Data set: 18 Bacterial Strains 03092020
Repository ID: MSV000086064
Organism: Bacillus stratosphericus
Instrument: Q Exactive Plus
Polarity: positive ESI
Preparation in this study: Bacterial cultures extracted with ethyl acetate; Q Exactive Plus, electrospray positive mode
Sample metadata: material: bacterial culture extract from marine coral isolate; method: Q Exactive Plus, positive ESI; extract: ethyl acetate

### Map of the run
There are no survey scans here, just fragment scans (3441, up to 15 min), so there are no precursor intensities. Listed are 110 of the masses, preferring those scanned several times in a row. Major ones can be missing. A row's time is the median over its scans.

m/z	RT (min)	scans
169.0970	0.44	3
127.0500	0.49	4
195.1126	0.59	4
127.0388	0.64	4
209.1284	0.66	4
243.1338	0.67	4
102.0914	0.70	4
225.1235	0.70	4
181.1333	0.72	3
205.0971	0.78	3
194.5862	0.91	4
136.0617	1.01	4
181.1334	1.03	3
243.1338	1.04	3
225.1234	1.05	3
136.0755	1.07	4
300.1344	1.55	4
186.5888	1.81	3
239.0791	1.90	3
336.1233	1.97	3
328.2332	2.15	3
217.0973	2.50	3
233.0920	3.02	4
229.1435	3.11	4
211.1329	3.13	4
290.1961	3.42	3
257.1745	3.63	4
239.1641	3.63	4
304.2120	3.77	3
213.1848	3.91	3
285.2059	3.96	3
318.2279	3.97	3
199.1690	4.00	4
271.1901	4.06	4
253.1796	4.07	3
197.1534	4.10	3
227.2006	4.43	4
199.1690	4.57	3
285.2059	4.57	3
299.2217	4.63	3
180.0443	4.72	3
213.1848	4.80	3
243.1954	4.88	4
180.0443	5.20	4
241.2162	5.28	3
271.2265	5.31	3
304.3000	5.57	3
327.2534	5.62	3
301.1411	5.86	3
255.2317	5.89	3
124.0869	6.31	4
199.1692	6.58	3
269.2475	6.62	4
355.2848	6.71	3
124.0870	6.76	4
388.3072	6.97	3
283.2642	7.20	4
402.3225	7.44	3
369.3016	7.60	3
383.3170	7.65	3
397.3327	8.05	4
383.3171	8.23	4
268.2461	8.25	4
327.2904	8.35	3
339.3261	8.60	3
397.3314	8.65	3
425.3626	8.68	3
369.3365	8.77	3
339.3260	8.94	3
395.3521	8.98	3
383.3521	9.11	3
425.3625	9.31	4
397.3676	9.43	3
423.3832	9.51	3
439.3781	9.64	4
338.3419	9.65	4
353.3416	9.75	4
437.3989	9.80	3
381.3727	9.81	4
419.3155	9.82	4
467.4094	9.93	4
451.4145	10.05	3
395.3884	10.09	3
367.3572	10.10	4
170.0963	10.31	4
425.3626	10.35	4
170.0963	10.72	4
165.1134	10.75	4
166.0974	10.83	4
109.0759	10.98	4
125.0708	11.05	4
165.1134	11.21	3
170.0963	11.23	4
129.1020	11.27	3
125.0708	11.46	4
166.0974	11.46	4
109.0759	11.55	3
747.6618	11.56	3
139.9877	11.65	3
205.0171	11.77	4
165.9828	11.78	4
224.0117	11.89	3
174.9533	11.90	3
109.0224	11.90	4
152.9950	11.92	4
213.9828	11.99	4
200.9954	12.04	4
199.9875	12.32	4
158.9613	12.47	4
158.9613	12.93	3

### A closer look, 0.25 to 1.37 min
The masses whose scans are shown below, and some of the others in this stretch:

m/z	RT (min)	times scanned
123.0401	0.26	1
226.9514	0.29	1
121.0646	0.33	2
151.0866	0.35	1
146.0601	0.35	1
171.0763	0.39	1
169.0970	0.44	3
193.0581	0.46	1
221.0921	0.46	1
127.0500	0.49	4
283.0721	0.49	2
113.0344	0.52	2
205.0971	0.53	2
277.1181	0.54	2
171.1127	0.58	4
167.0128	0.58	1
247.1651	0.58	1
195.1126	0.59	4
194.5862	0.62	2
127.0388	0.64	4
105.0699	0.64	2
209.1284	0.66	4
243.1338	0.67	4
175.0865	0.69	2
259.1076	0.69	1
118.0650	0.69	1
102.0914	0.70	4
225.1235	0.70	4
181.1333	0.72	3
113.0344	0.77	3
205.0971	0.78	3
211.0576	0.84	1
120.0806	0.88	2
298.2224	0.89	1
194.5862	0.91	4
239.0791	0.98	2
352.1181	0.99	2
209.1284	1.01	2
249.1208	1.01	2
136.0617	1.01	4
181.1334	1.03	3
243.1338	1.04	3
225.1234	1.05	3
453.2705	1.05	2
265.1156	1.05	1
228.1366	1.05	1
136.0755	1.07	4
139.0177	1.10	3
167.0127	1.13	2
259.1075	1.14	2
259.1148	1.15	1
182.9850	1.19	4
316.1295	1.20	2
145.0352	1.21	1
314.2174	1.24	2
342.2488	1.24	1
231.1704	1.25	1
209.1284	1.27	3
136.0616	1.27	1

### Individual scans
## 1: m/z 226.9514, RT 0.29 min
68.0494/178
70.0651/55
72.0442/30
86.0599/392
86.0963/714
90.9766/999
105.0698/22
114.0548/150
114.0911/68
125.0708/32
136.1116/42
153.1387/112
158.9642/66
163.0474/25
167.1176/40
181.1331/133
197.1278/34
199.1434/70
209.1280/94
Reads as salt cluster ion. Estimated probability 0.97.

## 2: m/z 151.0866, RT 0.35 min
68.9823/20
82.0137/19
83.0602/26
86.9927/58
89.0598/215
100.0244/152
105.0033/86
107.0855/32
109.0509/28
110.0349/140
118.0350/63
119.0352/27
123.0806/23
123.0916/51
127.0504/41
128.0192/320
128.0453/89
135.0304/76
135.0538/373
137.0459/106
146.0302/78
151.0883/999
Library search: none. Formula: undetermined. Precursor loses CO to 123.0916. By mass alone: 123.0916 C7H11N2+, 123.0806 C8H11O+, 109.0509 C4H5N4+, 107.0855 C8H11+, 83.0602 C4H7N2+.

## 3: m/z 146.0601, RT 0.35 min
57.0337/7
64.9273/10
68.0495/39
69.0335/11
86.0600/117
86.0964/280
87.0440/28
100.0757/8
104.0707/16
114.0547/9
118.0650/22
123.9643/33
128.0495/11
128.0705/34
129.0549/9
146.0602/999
The ion is C9H8NO+.

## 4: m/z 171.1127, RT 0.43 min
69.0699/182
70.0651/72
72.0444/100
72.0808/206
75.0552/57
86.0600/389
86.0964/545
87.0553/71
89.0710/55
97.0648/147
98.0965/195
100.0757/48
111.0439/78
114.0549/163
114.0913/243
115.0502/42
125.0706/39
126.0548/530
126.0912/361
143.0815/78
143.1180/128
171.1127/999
Best ion formula, uncertain: C8H15N2O2+. Estimated probability 0.78.
Annotated peaks:
- 69.0699: C5H9+
- 70.0651: C4H8N+
- 72.0444: C3H6NO+ (C5H9NO lost)
- 72.0808: C4H10N+ (C4H5NO2 lost)
- 75.0552: C2H7N2O+ (C6H8O lost)
- 86.0600: C4H8NO+ (C4H7NO lost)
- 86.0964: C5H12N+ (C3H3NO2 lost)
- 87.0553: C3H7N2O+ (C5H8O lost)
- 89.0710: C3H9N2O+ (C5H6O lost)
- 97.0648: C6H9O+ (C2H6N2O lost)
- 98.0965: C6H12N+ (C2H3NO2 lost)
- 100.0757: C5H10NO+ (C3H5NO lost)
- 111.0439: C6H7O2+ (C2H8N2 lost)
- 114.0549: C5H8NO2+ (C3H7N lost)
- 114.0913: C6H12NO+ (C2H3NO lost)
- 115.0502: C4H7N2O2+ (C4H8 lost)
- 125.0706: C6H9N2O+ (C2H6O lost)
- 126.0548: C6H8NO2+ (C2H7N lost)
- 126.0912: C7H12NO+ (CH3NO lost)
- 143.0815: C6H11N2O2+ (C2H4 lost)
- 143.1180: C7H15N2O+ (CO lost)
- 171.1127: C8H15N2O2+ precursor

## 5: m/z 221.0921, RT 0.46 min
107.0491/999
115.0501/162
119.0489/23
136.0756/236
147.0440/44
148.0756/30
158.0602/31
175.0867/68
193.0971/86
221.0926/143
[M+H]+ of C11H12N2O3; probably O=C1CNC(=O)C(Cc2ccc(O)cc2)N1 or a near isomer. Estimated probability 0.71. Likely class: Carboxylic acids and derivatives.
Annotated peaks:
- 107.0491: C7H7O+
- 115.0501: C4H7N2O2+
- 136.0756: C8H10NO+ (C3H3NO2 lost)
- 147.0440: C9H7O2+ (C2H6N2O lost)
- 175.0867: C10H11N2O+ (CH2O2 lost)
- 193.0971: C10H13N2O2+ (CO lost)
- 221.0926: C11H13N2O3+ precursor

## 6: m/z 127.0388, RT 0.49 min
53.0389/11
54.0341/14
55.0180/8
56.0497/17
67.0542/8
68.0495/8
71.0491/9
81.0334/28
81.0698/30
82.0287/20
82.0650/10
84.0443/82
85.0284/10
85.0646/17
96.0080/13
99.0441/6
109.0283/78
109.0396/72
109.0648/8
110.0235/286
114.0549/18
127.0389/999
The ion is C6H7O3+.

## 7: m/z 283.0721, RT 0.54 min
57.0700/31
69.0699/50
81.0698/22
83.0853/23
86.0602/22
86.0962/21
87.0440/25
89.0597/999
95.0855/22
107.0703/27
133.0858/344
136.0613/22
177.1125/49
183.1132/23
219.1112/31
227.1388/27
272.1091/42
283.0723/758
C10H16N2NaO4S+; most likely C10H16N2O4S as [M+Na]+. No structure assigned. A better scan would help confirm this. Estimated probability 0.78.
Annotated peaks:
- 69.0699: C5H9+
- 89.0597: C4H9O2+
- 133.0858: C6H13O3+
- 283.0723: C10H16N2NaO4S+ precursor

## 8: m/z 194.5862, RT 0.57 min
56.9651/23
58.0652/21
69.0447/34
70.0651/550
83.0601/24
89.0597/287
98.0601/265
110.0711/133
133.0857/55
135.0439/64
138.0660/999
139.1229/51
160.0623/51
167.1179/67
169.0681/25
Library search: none. Formula: undetermined.

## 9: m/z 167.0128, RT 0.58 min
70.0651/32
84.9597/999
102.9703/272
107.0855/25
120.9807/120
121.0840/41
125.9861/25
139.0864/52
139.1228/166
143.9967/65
Reads as inorganic or metal-containing ion. Estimated probability 0.80.

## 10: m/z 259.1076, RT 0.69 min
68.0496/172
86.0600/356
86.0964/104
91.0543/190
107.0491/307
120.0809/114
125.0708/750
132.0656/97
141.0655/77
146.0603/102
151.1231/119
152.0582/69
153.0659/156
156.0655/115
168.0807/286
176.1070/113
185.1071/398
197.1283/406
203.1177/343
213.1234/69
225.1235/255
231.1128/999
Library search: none. Formula: undetermined. Precursor loses CO to 231.1128, C2H2O3 to 185.1071. By mass alone: 153.0659 C7H9N2O2+, 141.0655 C6H9N2O2+, 125.0708 C6H9N2O+, 120.0809 C8H10N+, 107.0491 C7H7O+, 91.0543 C7H7+, 86.0600 C4H8NO+, 68.0496 C4H6N+.

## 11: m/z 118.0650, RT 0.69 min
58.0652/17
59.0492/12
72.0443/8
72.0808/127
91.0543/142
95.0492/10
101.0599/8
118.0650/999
The ion is C8H8N+. Possibly formed in the source.

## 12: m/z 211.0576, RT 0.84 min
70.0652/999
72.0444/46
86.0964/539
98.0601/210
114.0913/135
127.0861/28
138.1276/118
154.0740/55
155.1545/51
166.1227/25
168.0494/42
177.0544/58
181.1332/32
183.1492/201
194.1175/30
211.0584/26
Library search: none. Candidate ion formulas, none certain: C6H15N2O2S2+, score 0.08.

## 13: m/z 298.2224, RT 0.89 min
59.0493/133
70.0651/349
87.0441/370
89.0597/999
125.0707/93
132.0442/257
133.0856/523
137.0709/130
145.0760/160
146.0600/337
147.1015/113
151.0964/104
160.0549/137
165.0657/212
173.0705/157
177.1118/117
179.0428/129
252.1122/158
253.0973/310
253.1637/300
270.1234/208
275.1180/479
Best ion formula, uncertain: C13H32NO6+. Estimated probability 0.55.
Annotated peaks:
- 59.0493: C3H7O+
- 70.0651: C4H8N+
- 87.0441: C4H7O2+
- 89.0597: C4H9O2+
- 133.0856: C6H13O3+
- 147.1015: C7H15O3+
- 151.0964: C6H15O4+
- 253.1637: C11H25O6+ (C2H7N lost)

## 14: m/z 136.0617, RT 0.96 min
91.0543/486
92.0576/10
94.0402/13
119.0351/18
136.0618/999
The ion is C5H6N5+.

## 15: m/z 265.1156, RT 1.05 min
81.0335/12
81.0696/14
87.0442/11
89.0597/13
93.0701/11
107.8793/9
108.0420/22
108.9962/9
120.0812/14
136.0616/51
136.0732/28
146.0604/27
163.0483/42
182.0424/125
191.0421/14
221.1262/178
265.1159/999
Best ion formula, uncertain: C11H18N2NaO4+. Estimated probability 0.85.
Annotated peaks:
- 81.0335: C5H5O+
- 81.0696: C6H9+
- 87.0442: C4H7O2+
- 89.0597: C4H9O2+
- 93.0701: C7H9+
- 108.0420: C4H7NNaO+
- 120.0812: C8H10N+
- 136.0732: C6H11NNaO+
- 146.0604: C9H8NO+
- 163.0483: C6H8N2NaO2+
- 182.0424: C6H9NNaO4+ (C5H9N lost)
- 191.0421: C7H8N2NaO3+ (C4H10O lost)
- 221.1262: C10H18N2NaO2+ (CO2 lost)
- 265.1159: C11H18N2NaO4+ precursor

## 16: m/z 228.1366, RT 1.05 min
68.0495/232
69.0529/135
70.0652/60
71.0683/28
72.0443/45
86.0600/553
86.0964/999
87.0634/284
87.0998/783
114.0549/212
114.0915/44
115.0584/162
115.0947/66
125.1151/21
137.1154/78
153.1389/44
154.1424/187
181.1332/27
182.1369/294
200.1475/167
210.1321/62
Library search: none. Formula: undetermined. By mass alone: 86.0964 C5H12N+, 86.0600 C4H8NO+, 70.0652 C4H8N+, 68.0495 C4H6N+.

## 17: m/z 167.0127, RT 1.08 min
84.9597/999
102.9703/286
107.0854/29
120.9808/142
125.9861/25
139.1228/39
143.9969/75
Reads as inorganic or metal-containing ion. Estimated probability 0.80.

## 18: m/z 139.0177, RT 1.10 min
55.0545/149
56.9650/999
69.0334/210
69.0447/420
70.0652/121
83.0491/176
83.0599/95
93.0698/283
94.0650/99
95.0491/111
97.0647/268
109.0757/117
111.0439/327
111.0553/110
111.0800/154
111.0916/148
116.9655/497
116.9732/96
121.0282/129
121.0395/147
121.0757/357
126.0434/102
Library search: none. Formula: undetermined. By mass alone: 55.0545 C4H7+.

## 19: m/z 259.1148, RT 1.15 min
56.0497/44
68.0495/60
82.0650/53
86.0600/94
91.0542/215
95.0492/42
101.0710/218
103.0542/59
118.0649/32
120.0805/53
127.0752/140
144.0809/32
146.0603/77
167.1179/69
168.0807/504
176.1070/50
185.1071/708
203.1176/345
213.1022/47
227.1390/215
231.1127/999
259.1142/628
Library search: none. Formula: undetermined. By mass alone: 167.1179 C9H15N2O+, 120.0805 C8H10N+, 103.0542 C8H7+, 101.0710 C4H9N2O+, 91.0542 C7H7+, 86.0600 C4H8NO+, 82.0650 C5H8N+, 68.0495 C4H6N+.

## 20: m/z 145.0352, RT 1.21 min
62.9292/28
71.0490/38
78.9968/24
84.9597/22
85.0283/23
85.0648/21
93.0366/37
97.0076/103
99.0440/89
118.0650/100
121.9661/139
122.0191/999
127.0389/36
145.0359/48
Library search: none. Formula: undetermined. By mass alone: 99.0440 C5H7O2+.

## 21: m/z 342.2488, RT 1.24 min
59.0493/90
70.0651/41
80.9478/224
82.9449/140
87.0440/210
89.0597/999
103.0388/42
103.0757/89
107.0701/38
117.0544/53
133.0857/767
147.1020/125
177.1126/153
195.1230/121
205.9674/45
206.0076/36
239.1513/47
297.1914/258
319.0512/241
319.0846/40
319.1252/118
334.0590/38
C15H36NO7+; most likely C15H32O7 as [M+NH4]+. No structure assigned. Estimated probability 0.77.
Annotated peaks:
- 59.0493: C3H7O+
- 87.0440: C4H7O2+
- 89.0597: C4H9O2+
- 103.0388: C4H7O3+
- 103.0757: C5H11O2+
- 117.0544: C5H9O3+
- 133.0857: C6H13O3+
- 147.1020: C7H15O3+
- 177.1126: C8H17O4+
- 195.1230: C8H19O5+
- 297.1914: C13H29O7+ (C2H7N lost)

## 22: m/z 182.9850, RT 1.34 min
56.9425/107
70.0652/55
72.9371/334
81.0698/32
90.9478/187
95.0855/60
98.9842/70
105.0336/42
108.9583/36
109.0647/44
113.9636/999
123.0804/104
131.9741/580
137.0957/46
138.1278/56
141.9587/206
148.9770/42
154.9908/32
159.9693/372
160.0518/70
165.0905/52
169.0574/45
Reads as inorganic or metal-containing ion. A better scan would help confirm this. Estimated probability 0.78.

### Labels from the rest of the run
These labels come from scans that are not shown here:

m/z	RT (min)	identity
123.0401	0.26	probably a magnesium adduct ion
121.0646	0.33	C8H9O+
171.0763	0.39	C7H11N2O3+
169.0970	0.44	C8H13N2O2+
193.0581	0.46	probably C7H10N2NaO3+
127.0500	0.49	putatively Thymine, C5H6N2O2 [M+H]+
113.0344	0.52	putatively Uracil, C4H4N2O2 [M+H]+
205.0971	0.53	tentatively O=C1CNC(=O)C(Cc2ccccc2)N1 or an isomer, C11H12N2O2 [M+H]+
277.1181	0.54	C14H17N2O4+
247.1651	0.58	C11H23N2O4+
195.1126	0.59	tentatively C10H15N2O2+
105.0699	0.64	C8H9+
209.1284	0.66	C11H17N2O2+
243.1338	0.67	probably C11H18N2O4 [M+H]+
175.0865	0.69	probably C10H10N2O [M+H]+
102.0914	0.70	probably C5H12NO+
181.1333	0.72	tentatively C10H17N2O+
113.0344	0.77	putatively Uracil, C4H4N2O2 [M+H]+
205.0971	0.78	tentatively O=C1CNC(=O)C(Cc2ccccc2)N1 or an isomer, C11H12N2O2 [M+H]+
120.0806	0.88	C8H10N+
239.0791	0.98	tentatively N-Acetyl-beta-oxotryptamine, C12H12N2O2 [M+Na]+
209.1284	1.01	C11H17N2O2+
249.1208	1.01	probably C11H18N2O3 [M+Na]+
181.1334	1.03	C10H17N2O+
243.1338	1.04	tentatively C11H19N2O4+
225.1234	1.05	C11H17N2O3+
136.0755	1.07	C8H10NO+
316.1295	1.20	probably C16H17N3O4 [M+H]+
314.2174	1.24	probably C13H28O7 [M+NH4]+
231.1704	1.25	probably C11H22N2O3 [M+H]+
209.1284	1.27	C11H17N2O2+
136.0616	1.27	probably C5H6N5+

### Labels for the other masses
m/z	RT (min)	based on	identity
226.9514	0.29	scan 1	probably a salt cluster ion
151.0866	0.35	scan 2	unlabelled
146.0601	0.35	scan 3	probably C9H8NO+
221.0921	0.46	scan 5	likely O=C1CNC(=O)C(Cc2ccc(O)cc2)N1 or an isomer, C11H12N2O3 [M+H]+
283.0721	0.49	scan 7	probably C10H16N2O4S [M+Na]+
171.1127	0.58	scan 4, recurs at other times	tentatively C8H15N2O2+ (perhaps background, or a peak's tail)
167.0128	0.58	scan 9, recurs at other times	probably an inorganic or metal-containing ion (perhaps background, or a peak's tail)
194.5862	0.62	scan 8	unlabelled
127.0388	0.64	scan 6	probably C6H7O3+
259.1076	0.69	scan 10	unlabelled
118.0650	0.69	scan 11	probably C8H8N+
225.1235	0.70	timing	probably [M+H-H2O]+ of the molecule that gives 243.1338 (C11H18N2O4)
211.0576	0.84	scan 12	unlabelled
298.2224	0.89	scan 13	tentatively C13H32NO6+
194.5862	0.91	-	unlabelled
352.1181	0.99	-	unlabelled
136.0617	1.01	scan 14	probably C5H6N5+
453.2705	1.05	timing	probably [2M+H]+ of the molecule that gives 249.1208 (C11H18N2O3)
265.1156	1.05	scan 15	tentatively C11H18N2NaO4+
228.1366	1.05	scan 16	unlabelled
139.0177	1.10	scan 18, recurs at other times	unlabelled (perhaps background, or a peak's tail)
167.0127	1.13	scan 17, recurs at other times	probably an inorganic or metal-containing ion (perhaps background, or a peak's tail)
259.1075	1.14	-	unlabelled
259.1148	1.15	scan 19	unlabelled
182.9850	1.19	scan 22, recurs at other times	probably an inorganic or metal-containing ion (perhaps background, or a peak's tail)
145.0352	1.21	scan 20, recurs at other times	unlabelled (perhaps background, or a peak's tail)
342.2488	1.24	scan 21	probably C15H32O7 [M+NH4]+

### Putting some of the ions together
- At 0.67 min, 2 masses probably come from one molecule, C11H18N2O4: 243.1338 [M+H]+ and 225.1235 [M+H-H2O]+.
- At 1.01 min, 2 masses probably come from one molecule, C11H18N2O3: 249.1208 [M+Na]+ and 453.2705 [2M+H]+.